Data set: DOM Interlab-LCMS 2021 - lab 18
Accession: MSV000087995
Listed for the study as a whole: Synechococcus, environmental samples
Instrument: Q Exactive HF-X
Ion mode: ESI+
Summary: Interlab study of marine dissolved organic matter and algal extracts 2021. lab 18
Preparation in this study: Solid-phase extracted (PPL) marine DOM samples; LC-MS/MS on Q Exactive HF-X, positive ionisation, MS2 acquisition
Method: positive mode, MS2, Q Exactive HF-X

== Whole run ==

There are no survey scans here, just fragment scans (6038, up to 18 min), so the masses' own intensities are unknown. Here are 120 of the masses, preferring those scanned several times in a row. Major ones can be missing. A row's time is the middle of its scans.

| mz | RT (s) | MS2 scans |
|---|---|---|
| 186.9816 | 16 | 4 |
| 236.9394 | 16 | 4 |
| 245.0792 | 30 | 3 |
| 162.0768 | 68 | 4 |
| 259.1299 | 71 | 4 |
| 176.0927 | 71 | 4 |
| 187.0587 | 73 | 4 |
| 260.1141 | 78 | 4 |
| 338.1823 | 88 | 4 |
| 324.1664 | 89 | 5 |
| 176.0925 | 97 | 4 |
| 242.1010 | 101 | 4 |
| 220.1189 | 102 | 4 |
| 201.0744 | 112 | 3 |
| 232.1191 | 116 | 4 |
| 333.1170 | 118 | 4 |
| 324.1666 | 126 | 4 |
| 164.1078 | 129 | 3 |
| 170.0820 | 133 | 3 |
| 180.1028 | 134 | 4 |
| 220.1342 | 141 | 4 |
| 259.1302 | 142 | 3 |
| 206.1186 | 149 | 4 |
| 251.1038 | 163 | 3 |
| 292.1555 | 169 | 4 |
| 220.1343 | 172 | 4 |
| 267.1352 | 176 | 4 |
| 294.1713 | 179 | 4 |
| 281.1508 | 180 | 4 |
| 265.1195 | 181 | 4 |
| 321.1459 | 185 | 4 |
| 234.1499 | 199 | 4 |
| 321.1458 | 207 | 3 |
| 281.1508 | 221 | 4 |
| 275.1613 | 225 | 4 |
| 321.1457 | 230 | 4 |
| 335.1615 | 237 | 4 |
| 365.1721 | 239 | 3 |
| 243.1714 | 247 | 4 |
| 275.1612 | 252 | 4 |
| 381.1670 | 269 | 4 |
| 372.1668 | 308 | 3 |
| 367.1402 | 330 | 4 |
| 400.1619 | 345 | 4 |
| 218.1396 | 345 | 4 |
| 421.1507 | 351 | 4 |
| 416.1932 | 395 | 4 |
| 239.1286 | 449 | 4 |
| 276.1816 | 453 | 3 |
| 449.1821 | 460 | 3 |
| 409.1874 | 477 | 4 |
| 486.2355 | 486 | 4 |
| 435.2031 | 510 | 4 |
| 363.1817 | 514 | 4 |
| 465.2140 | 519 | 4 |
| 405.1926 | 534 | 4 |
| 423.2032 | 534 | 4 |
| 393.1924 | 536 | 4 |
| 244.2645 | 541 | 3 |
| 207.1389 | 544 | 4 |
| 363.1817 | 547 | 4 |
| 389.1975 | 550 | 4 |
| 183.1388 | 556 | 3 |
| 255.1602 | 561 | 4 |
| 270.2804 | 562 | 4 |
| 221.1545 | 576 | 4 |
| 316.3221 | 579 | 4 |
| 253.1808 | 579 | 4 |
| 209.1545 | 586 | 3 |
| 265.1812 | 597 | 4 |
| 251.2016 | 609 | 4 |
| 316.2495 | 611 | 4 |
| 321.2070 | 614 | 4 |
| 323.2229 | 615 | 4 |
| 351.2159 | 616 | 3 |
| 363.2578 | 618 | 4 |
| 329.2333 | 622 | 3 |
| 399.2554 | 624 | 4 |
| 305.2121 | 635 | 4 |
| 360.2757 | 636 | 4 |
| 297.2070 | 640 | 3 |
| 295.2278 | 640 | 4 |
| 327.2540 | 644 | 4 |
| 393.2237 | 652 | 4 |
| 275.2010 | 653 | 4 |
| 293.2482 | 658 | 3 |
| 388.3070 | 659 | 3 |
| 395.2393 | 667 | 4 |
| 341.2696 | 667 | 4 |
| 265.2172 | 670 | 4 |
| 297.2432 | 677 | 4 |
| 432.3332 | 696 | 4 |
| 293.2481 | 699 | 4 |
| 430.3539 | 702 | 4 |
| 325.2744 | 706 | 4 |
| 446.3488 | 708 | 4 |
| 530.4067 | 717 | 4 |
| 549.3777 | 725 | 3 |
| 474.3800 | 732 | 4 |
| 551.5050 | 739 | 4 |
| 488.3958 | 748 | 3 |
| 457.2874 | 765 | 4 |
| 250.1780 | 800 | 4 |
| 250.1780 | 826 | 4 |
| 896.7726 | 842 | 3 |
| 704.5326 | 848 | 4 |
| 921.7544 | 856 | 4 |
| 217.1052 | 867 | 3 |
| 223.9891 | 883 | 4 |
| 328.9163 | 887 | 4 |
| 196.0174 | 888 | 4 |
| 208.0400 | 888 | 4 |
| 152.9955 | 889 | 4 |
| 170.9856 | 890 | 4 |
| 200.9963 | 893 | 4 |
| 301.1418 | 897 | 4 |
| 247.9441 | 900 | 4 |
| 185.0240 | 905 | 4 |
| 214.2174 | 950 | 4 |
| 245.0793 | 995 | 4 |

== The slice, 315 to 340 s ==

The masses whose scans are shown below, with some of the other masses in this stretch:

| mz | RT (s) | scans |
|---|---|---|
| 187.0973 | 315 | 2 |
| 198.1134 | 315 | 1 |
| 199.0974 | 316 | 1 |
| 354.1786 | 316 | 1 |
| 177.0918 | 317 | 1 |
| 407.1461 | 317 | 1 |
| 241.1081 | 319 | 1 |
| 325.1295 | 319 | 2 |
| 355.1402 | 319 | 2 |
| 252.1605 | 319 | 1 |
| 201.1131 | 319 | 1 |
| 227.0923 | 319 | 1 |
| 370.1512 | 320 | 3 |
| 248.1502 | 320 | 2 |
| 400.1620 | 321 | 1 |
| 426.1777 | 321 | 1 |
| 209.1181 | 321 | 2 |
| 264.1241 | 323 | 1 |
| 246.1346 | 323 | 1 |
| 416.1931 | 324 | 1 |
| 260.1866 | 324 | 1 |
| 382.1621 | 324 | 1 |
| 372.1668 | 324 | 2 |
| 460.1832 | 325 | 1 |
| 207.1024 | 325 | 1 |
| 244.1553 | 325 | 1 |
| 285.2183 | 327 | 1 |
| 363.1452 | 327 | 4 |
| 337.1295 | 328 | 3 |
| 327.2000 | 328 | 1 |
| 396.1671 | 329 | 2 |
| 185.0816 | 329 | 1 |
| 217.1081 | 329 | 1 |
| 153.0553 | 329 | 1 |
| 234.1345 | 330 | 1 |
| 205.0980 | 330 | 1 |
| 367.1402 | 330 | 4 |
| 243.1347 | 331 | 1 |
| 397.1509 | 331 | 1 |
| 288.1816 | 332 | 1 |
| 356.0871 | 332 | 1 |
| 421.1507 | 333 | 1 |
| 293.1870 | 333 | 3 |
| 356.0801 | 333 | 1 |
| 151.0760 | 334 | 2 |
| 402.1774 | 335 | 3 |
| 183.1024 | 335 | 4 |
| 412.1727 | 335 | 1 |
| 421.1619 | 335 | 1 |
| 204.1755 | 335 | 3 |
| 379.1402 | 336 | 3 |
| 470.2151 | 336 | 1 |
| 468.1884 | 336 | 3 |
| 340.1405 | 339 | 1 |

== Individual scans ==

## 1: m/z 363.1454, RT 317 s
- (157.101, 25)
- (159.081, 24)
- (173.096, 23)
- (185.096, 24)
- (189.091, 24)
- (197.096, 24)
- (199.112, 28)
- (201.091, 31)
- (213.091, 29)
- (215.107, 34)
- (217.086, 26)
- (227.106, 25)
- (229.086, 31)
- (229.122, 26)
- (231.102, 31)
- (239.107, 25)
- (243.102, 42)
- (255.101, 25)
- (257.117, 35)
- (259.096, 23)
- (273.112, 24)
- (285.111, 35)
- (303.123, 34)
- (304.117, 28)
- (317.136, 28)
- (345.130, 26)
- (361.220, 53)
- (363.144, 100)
C19H23O7+; most likely C19H22O7 as [M+H]+. No structure assigned. Confidence 0.91.
Annotated peaks: 157.101: C12H13+; 159.081: C11H11O+; 173.096: C12H13O+; 185.096: C13H13O+; 189.091: C12H13O2+; 197.096: C14H13O+; 199.112: C14H15O+; 201.091: C13H13O2+; 213.091: C14H13O2+; 215.107: C14H15O2+; 217.086: C13H13O3+; 227.106: C15H15O2+; 229.086: C14H13O3+; 229.122: C15H17O2+; 231.102: C14H15O3+; 239.107: C16H15O2+; 243.102: C15H15O3+; 255.101: C16H15O3+; 257.117: C16H17O3+; 259.096: C15H15O4+; 273.112: C16H17O4+ (C3H6O3 lost); 285.111: C17H17O4+ (C2H6O3 lost); 303.123: C17H19O5+ (C2H4O2 lost); 363.144: C19H23O7+ precursor

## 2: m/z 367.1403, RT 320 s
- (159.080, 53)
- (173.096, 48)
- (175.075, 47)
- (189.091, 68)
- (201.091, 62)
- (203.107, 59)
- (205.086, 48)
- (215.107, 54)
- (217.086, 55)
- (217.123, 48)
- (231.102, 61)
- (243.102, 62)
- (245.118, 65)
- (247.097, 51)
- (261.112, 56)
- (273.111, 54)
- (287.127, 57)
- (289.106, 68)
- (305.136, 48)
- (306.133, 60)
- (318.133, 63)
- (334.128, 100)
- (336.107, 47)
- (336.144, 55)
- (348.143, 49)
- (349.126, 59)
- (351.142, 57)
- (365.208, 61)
C18H23O8+; most likely C18H22O8 as [M+H]+. No structure assigned. Confidence 0.96.
Annotated peaks: 159.080: C11H11O+; 173.096: C12H13O+; 175.075: C11H11O2+; 189.091: C12H13O2+; 201.091: C13H13O2+; 203.107: C13H15O2+; 205.086: C12H13O3+; 215.107: C14H15O2+; 217.086: C13H13O3+; 217.123: C14H17O2+; 231.102: C14H15O3+; 243.102: C15H15O3+; 245.118: C15H17O3+; 247.097: C14H15O4+; 261.112: C15H17O4+; 273.111: C16H17O4+ (C2H6O4 lost); 287.127: C17H19O4+ (CH4O4 lost); 289.106: C16H17O5+ (C2H6O3 lost)

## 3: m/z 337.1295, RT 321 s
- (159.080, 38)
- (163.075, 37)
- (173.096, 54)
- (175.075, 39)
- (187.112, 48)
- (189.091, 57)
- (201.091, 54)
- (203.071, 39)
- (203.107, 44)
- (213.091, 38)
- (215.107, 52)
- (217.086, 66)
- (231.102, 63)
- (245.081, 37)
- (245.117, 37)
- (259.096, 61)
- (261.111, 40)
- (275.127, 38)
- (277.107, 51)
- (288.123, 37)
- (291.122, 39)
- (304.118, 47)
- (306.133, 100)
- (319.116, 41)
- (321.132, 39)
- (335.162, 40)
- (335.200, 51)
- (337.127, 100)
C17H21O7+; most likely C17H20O7 as [M+H]+. No structure assigned. Confidence 0.85.
Annotated peaks: 159.080: C11H11O+; 163.075: C10H11O2+; 173.096: C12H13O+; 175.075: C11H11O2+; 187.112: C13H15O+; 189.091: C12H13O2+; 201.091: C13H13O2+; 203.071: C12H11O3+; 203.107: C13H15O2+; 213.091: C14H13O2+; 215.107: C14H15O2+; 217.086: C13H13O3+; 231.102: C14H15O3+; 245.081: C14H13O4+ (C3H8O3 lost); 245.117: C15H17O3+ (C2H4O4 lost); 259.096: C15H15O4+ (C2H6O3 lost); 261.111: C15H17O4+ (C2H4O3 lost); 275.127: C16H19O4+ (CH2O3 lost); 277.107: C15H17O5+ (C2H4O2 lost); 291.122: C16H19O5+ (CH2O2 lost); 337.127: C17H21O7+ precursor

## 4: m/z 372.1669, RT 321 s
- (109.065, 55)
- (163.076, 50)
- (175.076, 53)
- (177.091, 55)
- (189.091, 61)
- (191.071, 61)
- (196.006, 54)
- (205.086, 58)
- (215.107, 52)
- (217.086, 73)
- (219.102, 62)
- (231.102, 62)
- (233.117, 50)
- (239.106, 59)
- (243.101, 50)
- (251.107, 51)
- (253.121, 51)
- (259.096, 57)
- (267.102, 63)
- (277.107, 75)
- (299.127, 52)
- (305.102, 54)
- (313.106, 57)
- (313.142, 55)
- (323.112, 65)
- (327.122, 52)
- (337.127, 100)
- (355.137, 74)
Tentatively Fusarenon X, CC(=O)OC1C(O)C2OC3C=C(C)C(=O)C(O)C3(CO)C1(C)C21CO1 or a related isomer (C17H22O8, [M+NH4]+). Confidence 0.57.
Possible structures for C17H22O8 [M+NH4]+ (probability): 0.43 Fusarenon X, CC(=O)OC1C(O)C2OC3C=C(C)C(=O)C(O)C3(CO)C1(C)C21CO1; 0.57 something else
Annotated peaks: 109.065: C7H9O+; 163.076: C10H11O2+; 175.076: C11H11O2+; 177.091: C11H13O2+; 189.091: C12H13O2+; 191.071: C11H11O3+; 205.086: C12H13O3+; 215.107: C14H15O2+; 219.102: C13H15O3+; 231.102: C14H15O3+; 233.117: C14H17O3+; 239.106: C16H15O2+; 243.101: C15H15O3+; 259.096: C15H15O4+; 277.107: C15H17O5+; 305.102: C16H17O6+; 323.112: C16H19O7+; 337.127: C17H21O7+ (H2O + NH3 lost)

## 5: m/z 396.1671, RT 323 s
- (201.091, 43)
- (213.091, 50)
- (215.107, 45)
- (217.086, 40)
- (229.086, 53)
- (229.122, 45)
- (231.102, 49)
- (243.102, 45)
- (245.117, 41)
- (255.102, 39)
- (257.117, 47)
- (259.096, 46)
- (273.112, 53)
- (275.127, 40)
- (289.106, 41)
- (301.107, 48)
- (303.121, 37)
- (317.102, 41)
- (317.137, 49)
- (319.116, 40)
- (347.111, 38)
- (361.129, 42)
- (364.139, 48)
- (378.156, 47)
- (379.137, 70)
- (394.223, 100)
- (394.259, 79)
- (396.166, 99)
Composition C19H26NO8+; not identified further. Confidence 0.99.
Annotated peaks: 201.091: C13H13O2+; 213.091: C14H13O2+; 215.107: C14H15O2+; 217.086: C13H13O3+; 229.086: C14H13O3+; 229.122: C15H17O2+; 231.102: C14H15O3+; 243.102: C15H15O3+; 245.117: C15H17O3+; 255.102: C16H15O3+; 257.117: C16H17O3+; 259.096: C15H15O4+; 273.112: C16H17O4+; 275.127: C16H19O4+; 289.106: C16H17O5+; 301.107: C17H17O5+; 317.102: C17H17O6+; 317.137: C18H21O5+ (CH5NO3 lost); 361.129: C19H21O7+ (H2O + NH3 lost); 364.139: C18H22NO7+ (CH4O lost); 378.156: C19H24NO7+ (H2O lost); 379.137: C19H23O8+ (NH3 lost); 396.166: C19H26NO8+ precursor

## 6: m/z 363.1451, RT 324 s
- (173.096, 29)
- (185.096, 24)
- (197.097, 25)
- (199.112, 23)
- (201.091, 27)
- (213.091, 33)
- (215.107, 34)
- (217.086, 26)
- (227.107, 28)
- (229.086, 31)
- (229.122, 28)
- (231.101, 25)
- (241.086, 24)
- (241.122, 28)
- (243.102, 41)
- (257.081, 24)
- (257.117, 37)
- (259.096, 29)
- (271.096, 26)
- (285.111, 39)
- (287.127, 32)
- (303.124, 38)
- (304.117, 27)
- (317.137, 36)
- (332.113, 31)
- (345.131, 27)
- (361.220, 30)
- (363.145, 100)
C19H23O7+; most likely C19H22O7 as [M+H]+. No structure assigned. Confidence 0.91.
Annotated peaks: 173.096: C12H13O+; 185.096: C13H13O+; 197.097: C14H13O+; 199.112: C14H15O+; 201.091: C13H13O2+; 213.091: C14H13O2+; 215.107: C14H15O2+; 217.086: C13H13O3+; 227.107: C15H15O2+; 229.086: C14H13O3+; 229.122: C15H17O2+; 231.101: C14H15O3+; 241.086: C15H13O3+; 241.122: C16H17O2+; 243.102: C15H15O3+; 257.081: C15H13O4+; 257.117: C16H17O3+; 259.096: C15H15O4+; 271.096: C16H15O4+ (C3H8O3 lost); 287.127: C17H19O4+ (C2H4O3 lost); 303.124: C17H19O5+ (C2H4O2 lost); 363.145: C19H23O7+ precursor

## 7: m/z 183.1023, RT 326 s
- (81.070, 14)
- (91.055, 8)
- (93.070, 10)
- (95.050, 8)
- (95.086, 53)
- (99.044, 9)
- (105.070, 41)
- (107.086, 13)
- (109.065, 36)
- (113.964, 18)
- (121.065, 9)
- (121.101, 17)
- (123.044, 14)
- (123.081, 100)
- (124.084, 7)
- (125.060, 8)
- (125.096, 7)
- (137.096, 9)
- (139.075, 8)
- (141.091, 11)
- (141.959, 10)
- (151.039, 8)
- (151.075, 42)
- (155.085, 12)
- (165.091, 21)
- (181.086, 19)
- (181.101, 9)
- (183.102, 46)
Composition C10H15O3+; not identified further. Confidence 1.00.
Annotated peaks: 81.070: C6H9+; 91.055: C7H7+ (C3H8O3 lost); 93.070: C7H9+ (C3H6O3 lost); 95.050: C6H7O+ (C4H8O2 lost); 95.086: C7H11+ (C3H4O3 lost); 99.044: C5H7O2+ (C5H8O lost); 105.070: C8H9+ (C2H6O3 lost); 107.086: C8H11+ (C2H4O3 lost); 109.065: C7H9O+ (C3H6O2 lost); 121.065: C8H9O+ (C2H6O2 lost); 121.101: C9H13+ (CH2O3 lost); 123.044: C7H7O2+ (C3H8O lost); 123.081: C8H11O+ (C2H4O2 lost); 125.060: C7H9O2+ (C3H6O lost); 125.096: C8H13O+ (C2H2O2 lost); 137.096: C9H13O+ (CH2O2 lost); 139.075: C8H11O2+ (C2H4O lost); 141.091: C8H13O2+ (C2H2O lost); 151.075: C9H11O2+ (CH4O lost); 165.091: C10H13O2+ (H2O lost); 183.102: C10H15O3+ precursor

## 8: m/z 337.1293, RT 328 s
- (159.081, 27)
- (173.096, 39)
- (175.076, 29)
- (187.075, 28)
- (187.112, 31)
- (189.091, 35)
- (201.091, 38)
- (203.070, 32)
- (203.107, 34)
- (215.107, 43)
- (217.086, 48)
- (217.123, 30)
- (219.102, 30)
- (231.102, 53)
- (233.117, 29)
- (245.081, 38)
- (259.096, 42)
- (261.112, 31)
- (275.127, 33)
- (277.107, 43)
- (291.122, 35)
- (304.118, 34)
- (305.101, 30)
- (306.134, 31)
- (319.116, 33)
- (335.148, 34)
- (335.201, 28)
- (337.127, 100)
Comes out with scan 4, and together they fit one molecule, C17H22O8, as [M+NH4]+ there and [M+H-H2O]+ here. The ion is then C17H21O7+.
Annotated peaks: 159.081: C11H11O+; 173.096: C12H13O+; 175.076: C11H11O2+; 187.075: C12H11O2+; 187.112: C13H15O+; 189.091: C12H13O2+; 201.091: C13H13O2+; 203.070: C12H11O3+; 203.107: C13H15O2+; 215.107: C14H15O2+; 217.086: C13H13O3+; 217.123: C14H17O2+; 219.102: C13H15O3+; 231.102: C14H15O3+; 233.117: C14H17O3+; 245.081: C14H13O4+ (C3H8O3 lost); 259.096: C15H15O4+ (C2H6O3 lost); 261.112: C15H17O4+ (C2H4O3 lost); 275.127: C16H19O4+ (CH2O3 lost); 277.107: C15H17O5+ (C2H4O2 lost); 291.122: C16H19O5+ (CH2O2 lost); 305.101: C16H17O6+ (CH4O lost); 337.127: C17H21O7+ precursor

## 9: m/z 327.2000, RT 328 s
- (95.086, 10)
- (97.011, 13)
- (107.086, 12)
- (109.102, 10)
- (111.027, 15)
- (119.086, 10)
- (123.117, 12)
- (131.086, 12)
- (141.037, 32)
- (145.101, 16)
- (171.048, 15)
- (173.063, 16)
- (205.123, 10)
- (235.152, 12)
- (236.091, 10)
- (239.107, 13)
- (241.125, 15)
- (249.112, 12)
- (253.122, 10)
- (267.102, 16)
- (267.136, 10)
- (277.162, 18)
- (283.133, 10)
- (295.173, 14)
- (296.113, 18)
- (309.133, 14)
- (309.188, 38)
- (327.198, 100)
Composition C18H31O3S+; not identified further. Confidence 0.97.
Annotated peaks: 95.086: C7H11+; 97.011: C5H5S+; 107.086: C8H11+; 109.102: C8H13+; 111.027: C6H7S+; 119.086: C9H11+; 123.117: C9H15+; 131.086: C10H11+; 141.037: C7H9OS+; 145.101: C11H13+; 171.048: C8H11O2S+; 173.063: C8H13O2S+; 205.123: C13H17O2+; 235.152: C15H23S+ (C3H8O3 lost); 241.125: C13H21O2S+ (C5H10O lost); 277.162: C17H25OS+; 295.173: C17H27O2S+ (CH4O lost); 309.188: C18H29O2S+ (H2O lost); 327.198: C18H31O3S+ precursor

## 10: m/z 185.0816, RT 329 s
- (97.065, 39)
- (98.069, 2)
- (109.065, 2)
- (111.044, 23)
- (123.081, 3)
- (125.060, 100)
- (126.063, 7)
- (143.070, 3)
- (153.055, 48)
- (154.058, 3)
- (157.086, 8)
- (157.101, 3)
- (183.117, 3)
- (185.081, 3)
Composition C9H13O4+; not identified further. Confidence 1.00.
Annotated peaks: 97.065: C6H9O+ (C3H4O3 lost); 111.044: C6H7O2+ (C3H6O2 lost); 125.060: C7H9O2+ (C2H4O2 lost); 153.055: C8H9O3+ (CH4O lost); 157.086: C8H13O3+ (CO lost); 185.081: C9H13O4+ precursor

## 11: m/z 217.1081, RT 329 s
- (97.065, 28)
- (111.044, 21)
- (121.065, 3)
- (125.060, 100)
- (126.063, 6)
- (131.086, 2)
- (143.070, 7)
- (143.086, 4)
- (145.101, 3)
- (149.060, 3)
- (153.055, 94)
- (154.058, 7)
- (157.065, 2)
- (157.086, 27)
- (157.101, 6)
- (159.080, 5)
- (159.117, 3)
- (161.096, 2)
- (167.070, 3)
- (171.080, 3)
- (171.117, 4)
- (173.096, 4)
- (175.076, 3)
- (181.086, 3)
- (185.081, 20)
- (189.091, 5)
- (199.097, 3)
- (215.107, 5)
C10H17O5+; most likely C10H16O5 as [M+H]+. No structure assigned. Confidence 0.97.
Possible structures for C10H16O5 [M+H]+ (probability): 0.06 dimethyl 4-oxooctanedioate, COC(=O)CCCC(=O)CCC(=O)OC; 0.04 dimethyl 3-acetylhexanedioate, COC(=O)CCC(CC(=O)OC)C(C)=O; 0.90 something else
Annotated peaks: 97.065: C6H9O+; 111.044: C6H7O2+; 125.060: C7H9O2+ (C3H8O3 lost); 143.070: C7H11O3+ (C3H6O2 lost); 153.055: C8H9O3+; 157.086: C8H13O3+ (C2H4O2 lost); 185.081: C9H13O4+ (CH4O lost)

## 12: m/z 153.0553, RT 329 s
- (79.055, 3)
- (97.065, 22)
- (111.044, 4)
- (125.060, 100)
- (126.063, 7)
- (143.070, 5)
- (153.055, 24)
Composition C8H9O3+; not identified further. Confidence 1.00.
Annotated peaks: 97.065: C6H9O+ (C2O2 lost); 111.044: C6H7O2+ (C2H2O lost); 125.060: C7H9O2+ (CO lost); 153.055: C8H9O3+ precursor

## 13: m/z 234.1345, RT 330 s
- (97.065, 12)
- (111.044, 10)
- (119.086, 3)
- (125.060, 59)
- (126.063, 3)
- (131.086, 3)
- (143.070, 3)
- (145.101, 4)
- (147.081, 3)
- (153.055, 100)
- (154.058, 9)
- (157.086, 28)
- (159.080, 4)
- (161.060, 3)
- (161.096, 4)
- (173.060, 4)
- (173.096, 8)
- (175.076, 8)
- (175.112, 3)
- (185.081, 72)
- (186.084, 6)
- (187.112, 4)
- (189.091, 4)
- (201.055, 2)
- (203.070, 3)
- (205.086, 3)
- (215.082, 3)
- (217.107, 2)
C10H20NO5+; most likely C10H16O5 as [M+NH4]+. No structure assigned. Confidence 1.00.
Annotated peaks: 97.065: C6H9O+; 111.044: C6H7O2+; 125.060: C7H9O2+; 153.055: C8H9O3+; 157.086: C8H13O3+ (C2H7NO2 lost); 185.081: C9H13O4+

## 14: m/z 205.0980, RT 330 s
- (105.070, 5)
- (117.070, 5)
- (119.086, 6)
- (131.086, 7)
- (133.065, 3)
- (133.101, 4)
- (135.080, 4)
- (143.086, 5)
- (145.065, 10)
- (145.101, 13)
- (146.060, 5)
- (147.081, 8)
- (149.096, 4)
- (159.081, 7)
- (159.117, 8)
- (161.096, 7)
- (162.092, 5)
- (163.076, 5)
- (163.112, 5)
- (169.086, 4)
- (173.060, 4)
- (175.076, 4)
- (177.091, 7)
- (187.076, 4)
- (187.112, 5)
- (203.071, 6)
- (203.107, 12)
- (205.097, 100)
C11H13N2O2+; most likely C11H12N2O2 as [M+H]+. No structure assigned.

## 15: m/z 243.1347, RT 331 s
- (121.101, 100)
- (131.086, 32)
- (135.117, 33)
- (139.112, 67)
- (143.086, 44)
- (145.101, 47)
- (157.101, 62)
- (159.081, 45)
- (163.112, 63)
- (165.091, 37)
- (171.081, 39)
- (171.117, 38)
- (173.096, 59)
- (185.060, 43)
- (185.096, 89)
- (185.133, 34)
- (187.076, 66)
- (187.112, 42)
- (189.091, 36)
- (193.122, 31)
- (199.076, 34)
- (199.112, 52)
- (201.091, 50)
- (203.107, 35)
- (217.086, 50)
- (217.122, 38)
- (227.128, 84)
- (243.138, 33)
Small ions: 171.117 C13H15+, 145.101 C11H13+, 135.117 C10H15+, 131.086 C10H11+, 121.101 C9H13+. No formula scored well. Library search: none.

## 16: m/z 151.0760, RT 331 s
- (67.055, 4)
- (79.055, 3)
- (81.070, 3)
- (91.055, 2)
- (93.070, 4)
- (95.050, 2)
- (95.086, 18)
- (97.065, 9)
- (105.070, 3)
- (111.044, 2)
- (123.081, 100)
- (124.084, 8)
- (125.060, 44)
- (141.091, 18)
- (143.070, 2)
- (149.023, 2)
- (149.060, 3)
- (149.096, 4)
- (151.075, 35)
Composition C9H11O2+; not identified further. Confidence 1.00.
Annotated peaks: 67.055: C5H7+ (C4H4O2 lost); 93.070: C7H9+ (C2H2O2 lost); 95.086: C7H11+ (C2O2 lost); 97.065: C6H9O+ (C3H2O lost); 123.081: C8H11O+ (CO lost); 125.060: C7H9O2+ (C2H2 lost); 151.075: C9H11O2+ precursor

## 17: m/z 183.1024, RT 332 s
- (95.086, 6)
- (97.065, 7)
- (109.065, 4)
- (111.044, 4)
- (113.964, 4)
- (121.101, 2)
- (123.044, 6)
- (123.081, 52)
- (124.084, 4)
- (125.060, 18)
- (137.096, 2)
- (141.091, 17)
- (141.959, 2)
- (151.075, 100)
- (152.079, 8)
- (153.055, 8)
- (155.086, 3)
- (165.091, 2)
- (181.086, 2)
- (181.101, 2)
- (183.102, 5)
Composition C10H15O3+; not identified further. Confidence 1.00.
Annotated peaks: 95.086: C7H11+ (C3H4O3 lost); 97.065: C6H9O+ (C4H6O2 lost); 111.044: C6H7O2+ (C4H8O lost); 123.044: C7H7O2+ (C3H8O lost); 123.081: C8H11O+ (C2H4O2 lost); 125.060: C7H9O2+ (C3H6O lost); 141.091: C8H13O2+ (C2H2O lost); 151.075: C9H11O2+ (CH4O lost); 153.055: C8H9O3+ (C2H6 lost); 183.102: C10H15O3+ precursor

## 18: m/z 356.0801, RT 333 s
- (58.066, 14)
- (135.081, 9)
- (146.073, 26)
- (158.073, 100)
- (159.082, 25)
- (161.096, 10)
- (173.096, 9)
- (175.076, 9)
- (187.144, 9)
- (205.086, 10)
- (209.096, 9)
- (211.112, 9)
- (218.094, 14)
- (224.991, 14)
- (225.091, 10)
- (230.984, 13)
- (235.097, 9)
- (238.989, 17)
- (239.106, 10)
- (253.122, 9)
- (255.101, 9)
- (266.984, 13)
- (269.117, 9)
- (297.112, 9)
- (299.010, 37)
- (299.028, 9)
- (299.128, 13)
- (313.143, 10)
Small ions: 58.066 C3H8N+. Ranked ion formulas (unconfirmed): C18H15ClN3O3+ 0.21. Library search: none.

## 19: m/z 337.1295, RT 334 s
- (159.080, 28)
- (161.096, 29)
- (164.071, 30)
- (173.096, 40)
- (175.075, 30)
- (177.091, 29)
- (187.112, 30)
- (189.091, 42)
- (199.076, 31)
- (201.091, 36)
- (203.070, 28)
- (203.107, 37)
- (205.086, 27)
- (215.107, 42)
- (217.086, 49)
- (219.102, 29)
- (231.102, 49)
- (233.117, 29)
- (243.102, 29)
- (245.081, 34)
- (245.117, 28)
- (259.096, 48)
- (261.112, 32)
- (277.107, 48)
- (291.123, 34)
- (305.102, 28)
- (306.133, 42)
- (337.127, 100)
This mass peaks at the same time as that of scan 4, and the two masses fit one molecule, C17H22O8, as [M+NH4]+ there and [M+H-H2O]+ here. So this ion is probably C17H21O7+.
Annotated peaks: 159.080: C11H11O+; 161.096: C11H13O+; 173.096: C12H13O+; 175.075: C11H11O2+; 177.091: C11H13O2+; 187.112: C13H15O+; 189.091: C12H13O2+; 199.076: C13H11O2+; 201.091: C13H13O2+; 203.070: C12H11O3+; 203.107: C13H15O2+; 205.086: C12H13O3+; 215.107: C14H15O2+; 217.086: C13H13O3+; 219.102: C13H15O3+; 231.102: C14H15O3+; 233.117: C14H17O3+; 243.102: C15H15O3+ (C2H6O4 lost); 245.081: C14H13O4+ (C3H8O3 lost); 245.117: C15H17O3+ (C2H4O4 lost); 259.096: C15H15O4+ (C2H6O3 lost); 261.112: C15H17O4+ (C2H4O3 lost); 277.107: C15H17O5+ (C2H4O2 lost); 291.123: C16H19O5+ (CH2O2 lost); 305.102: C16H17O6+ (CH4O lost); 337.127: C17H21O7+ precursor

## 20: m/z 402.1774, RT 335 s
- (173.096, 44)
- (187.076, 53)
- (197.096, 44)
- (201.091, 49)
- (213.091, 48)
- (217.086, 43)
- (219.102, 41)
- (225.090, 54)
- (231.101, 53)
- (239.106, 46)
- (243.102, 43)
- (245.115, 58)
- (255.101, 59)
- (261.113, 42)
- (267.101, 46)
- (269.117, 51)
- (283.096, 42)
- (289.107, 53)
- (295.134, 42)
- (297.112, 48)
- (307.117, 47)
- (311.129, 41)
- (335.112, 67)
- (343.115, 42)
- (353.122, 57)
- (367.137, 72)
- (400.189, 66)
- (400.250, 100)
Best ion formula, uncertain: C18H28NO9+. Confidence 0.54.
Annotated peaks: 173.096: C12H13O+; 187.076: C12H11O2+; 197.096: C14H13O+; 201.091: C13H13O2+; 213.091: C14H13O2+; 217.086: C13H13O3+; 219.102: C13H15O3+; 225.090: C15H13O2+; 239.106: C16H15O2+; 243.102: C15H15O3+; 255.101: C16H15O3+; 261.113: C15H17O4+; 267.101: C17H15O3+; 269.117: C17H17O3+; 283.096: C17H15O4+; 289.107: C16H17O5+; 307.117: C16H19O6+; 335.112: C17H19O7+; 353.122: C17H21O8+; 367.137: C18H23O8+ (H2O + NH3 lost)

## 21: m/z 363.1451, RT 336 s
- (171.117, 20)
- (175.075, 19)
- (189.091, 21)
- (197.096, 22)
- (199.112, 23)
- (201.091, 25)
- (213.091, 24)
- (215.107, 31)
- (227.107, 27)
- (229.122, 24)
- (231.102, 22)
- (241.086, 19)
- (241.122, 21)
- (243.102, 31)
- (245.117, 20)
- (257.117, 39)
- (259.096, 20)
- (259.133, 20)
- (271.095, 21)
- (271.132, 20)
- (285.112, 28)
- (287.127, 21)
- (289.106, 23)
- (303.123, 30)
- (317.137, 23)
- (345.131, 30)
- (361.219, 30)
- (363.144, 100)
C19H23O7+; most likely C19H22O7 as [M+H]+. No structure assigned. Confidence 0.92.
Possible structures for C19H22O7 [M+H]+ (probability): 0.14 Nagilactone C, CC(C)c1oc(=O)cc2c1C(O)C1OC(=O)C3(C)C(O)C4OC4C2(C)C13; 0.86 something else
Annotated peaks: 171.117: C13H15+; 175.075: C11H11O2+; 189.091: C12H13O2+; 197.096: C14H13O+; 199.112: C14H15O+; 201.091: C13H13O2+; 213.091: C14H13O2+; 215.107: C14H15O2+; 227.107: C15H15O2+; 229.122: C15H17O2+; 231.102: C14H15O3+; 241.086: C15H13O3+; 241.122: C16H17O2+; 243.102: C15H15O3+; 245.117: C15H17O3+; 257.117: C16H17O3+; 259.096: C15H15O4+; 259.133: C16H19O3+; 271.132: C17H19O3+ (C2H4O4 lost); 285.112: C17H17O4+ (C2H6O3 lost); 287.127: C17H19O4+ (C2H4O3 lost); 303.123: C17H19O5+ (C2H4O2 lost); 363.144: C19H23O7+ precursor

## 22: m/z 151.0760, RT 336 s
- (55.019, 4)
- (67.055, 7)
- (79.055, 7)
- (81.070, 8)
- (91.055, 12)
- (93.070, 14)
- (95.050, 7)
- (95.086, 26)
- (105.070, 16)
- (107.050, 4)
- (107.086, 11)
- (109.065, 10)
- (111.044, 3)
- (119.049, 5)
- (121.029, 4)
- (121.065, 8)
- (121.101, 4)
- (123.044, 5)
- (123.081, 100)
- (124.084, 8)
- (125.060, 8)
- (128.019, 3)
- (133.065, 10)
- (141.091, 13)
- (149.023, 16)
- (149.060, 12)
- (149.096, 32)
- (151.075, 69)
Composition C9H11O2+; not identified further. Confidence 0.99.
Annotated peaks: 67.055: C5H7+ (C4H4O2 lost); 79.055: C6H7+ (C3H4O2 lost); 81.070: C6H9+ (C3H2O2 lost); 91.055: C7H7+ (C2H4O2 lost); 93.070: C7H9+ (C2H2O2 lost); 95.050: C6H7O+ (C3H4O lost); 95.086: C7H11+ (C2O2 lost); 105.070: C8H9+ (CH2O2 lost); 107.086: C8H11+ (CO2 lost); 109.065: C7H9O+ (C2H2O lost); 119.049: C8H7O+ (CH4O lost); 121.029: C7H5O2+ (C2H6 lost); 121.065: C8H9O+ (CH2O lost); 123.044: C7H7O2+ (C2H4 lost); 123.081: C8H11O+ (CO lost); 125.060: C7H9O2+ (C2H2 lost); 133.065: C9H9O+ (H2O lost); 151.075: C9H11O2+ precursor

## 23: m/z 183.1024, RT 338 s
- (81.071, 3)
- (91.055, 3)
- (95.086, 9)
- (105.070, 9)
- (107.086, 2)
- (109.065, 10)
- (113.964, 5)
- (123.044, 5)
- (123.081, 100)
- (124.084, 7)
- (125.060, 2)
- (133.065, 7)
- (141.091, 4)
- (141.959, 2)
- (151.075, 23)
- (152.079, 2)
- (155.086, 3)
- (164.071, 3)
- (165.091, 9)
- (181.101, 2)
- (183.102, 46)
Composition C10H15O3+; not identified further. Possibly formed in the source. Confidence 1.00.
Annotated peaks: 95.086: C7H11+ (C3H4O3 lost); 105.070: C8H9+ (C2H6O3 lost); 109.065: C7H9O+ (C3H6O2 lost); 123.044: C7H7O2+ (C3H8O lost); 123.081: C8H11O+ (C2H4O2 lost); 133.065: C9H9O+; 151.075: C9H11O2+ (CH4O lost); 165.091: C10H13O2+ (H2O lost); 183.102: C10H15O3+ precursor

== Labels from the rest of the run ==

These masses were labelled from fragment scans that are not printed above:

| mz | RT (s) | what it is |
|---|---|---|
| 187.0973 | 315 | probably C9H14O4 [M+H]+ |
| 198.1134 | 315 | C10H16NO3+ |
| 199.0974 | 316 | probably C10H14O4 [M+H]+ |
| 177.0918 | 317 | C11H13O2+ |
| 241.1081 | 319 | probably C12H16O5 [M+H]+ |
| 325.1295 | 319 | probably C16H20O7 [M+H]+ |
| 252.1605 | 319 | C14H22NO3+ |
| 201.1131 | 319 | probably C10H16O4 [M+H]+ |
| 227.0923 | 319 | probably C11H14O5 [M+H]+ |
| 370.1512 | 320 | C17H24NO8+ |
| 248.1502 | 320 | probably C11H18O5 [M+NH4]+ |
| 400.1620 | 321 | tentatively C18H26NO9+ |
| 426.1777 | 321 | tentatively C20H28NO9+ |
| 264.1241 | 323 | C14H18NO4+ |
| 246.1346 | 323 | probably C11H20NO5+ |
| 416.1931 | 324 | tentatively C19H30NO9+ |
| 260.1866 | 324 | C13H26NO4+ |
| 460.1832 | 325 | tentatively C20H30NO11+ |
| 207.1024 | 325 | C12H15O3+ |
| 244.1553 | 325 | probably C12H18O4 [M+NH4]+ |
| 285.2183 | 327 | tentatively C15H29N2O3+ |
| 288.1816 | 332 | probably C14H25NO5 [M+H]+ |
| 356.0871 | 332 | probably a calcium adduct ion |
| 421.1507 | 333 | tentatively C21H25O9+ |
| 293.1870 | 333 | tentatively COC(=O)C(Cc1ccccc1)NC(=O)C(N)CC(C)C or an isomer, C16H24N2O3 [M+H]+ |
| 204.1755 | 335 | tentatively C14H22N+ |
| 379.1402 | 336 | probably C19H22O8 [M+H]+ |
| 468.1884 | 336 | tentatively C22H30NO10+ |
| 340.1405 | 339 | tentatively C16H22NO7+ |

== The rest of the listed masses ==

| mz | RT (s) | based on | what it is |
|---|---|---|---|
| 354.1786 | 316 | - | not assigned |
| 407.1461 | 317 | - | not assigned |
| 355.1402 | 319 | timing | probably [M+H]+ of the molecule that gives 372.1668 (tentatively Fusarenon X or an isomer) |
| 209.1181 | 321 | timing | probably [M+H-H2O]+ of the molecule that gives 244.1553 (C12H18O4) |
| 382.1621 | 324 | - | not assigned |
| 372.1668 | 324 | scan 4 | tentatively Fusarenon X or an isomer, C17H22O8 [M+NH4]+ |
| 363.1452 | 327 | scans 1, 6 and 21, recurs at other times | probably C19H22O7 [M+H]+ (perhaps background, or a peak's tail) |
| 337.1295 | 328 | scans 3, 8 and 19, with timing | probably [M+H-H2O]+ of the molecule that gives 372.1668 (tentatively Fusarenon X or an isomer) |
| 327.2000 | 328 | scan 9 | C18H31O3S+ |
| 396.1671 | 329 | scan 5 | C19H26NO8+ |
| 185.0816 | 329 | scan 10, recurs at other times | C9H13O4+ (perhaps background, or a peak's tail) |
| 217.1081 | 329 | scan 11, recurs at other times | probably C10H16O5 [M+H]+ (perhaps background, or a peak's tail) |
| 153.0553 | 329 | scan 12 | C8H9O3+ |
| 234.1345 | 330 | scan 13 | probably C10H16O5 [M+NH4]+ |
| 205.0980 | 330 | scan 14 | probably C11H12N2O2 [M+H]+ |
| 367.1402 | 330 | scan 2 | probably C18H22O8 [M+H]+ |
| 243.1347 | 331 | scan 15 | not assigned |
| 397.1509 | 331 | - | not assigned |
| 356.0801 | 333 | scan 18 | not assigned |
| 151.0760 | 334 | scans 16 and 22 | C9H11O2+ |
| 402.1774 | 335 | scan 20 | tentatively C18H28NO9+ |
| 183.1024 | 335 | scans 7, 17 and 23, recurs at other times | C10H15O3+ (perhaps background, or a peak's tail) |
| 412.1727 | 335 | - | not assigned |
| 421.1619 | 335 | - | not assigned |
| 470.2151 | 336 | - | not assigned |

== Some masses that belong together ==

- At 324 s, 3 masses probably come from one molecule, tentatively Fusarenon X or an isomer (C17H22O8): 372.1668 [M+NH4]+, 355.1402 [M+H]+ and 337.1295 [M+H-H2O]+.
- At 325 s, 2 masses probably come from one molecule, C12H18O4: 244.1553 [M+NH4]+ and 209.1181 [M+H-H2O]+.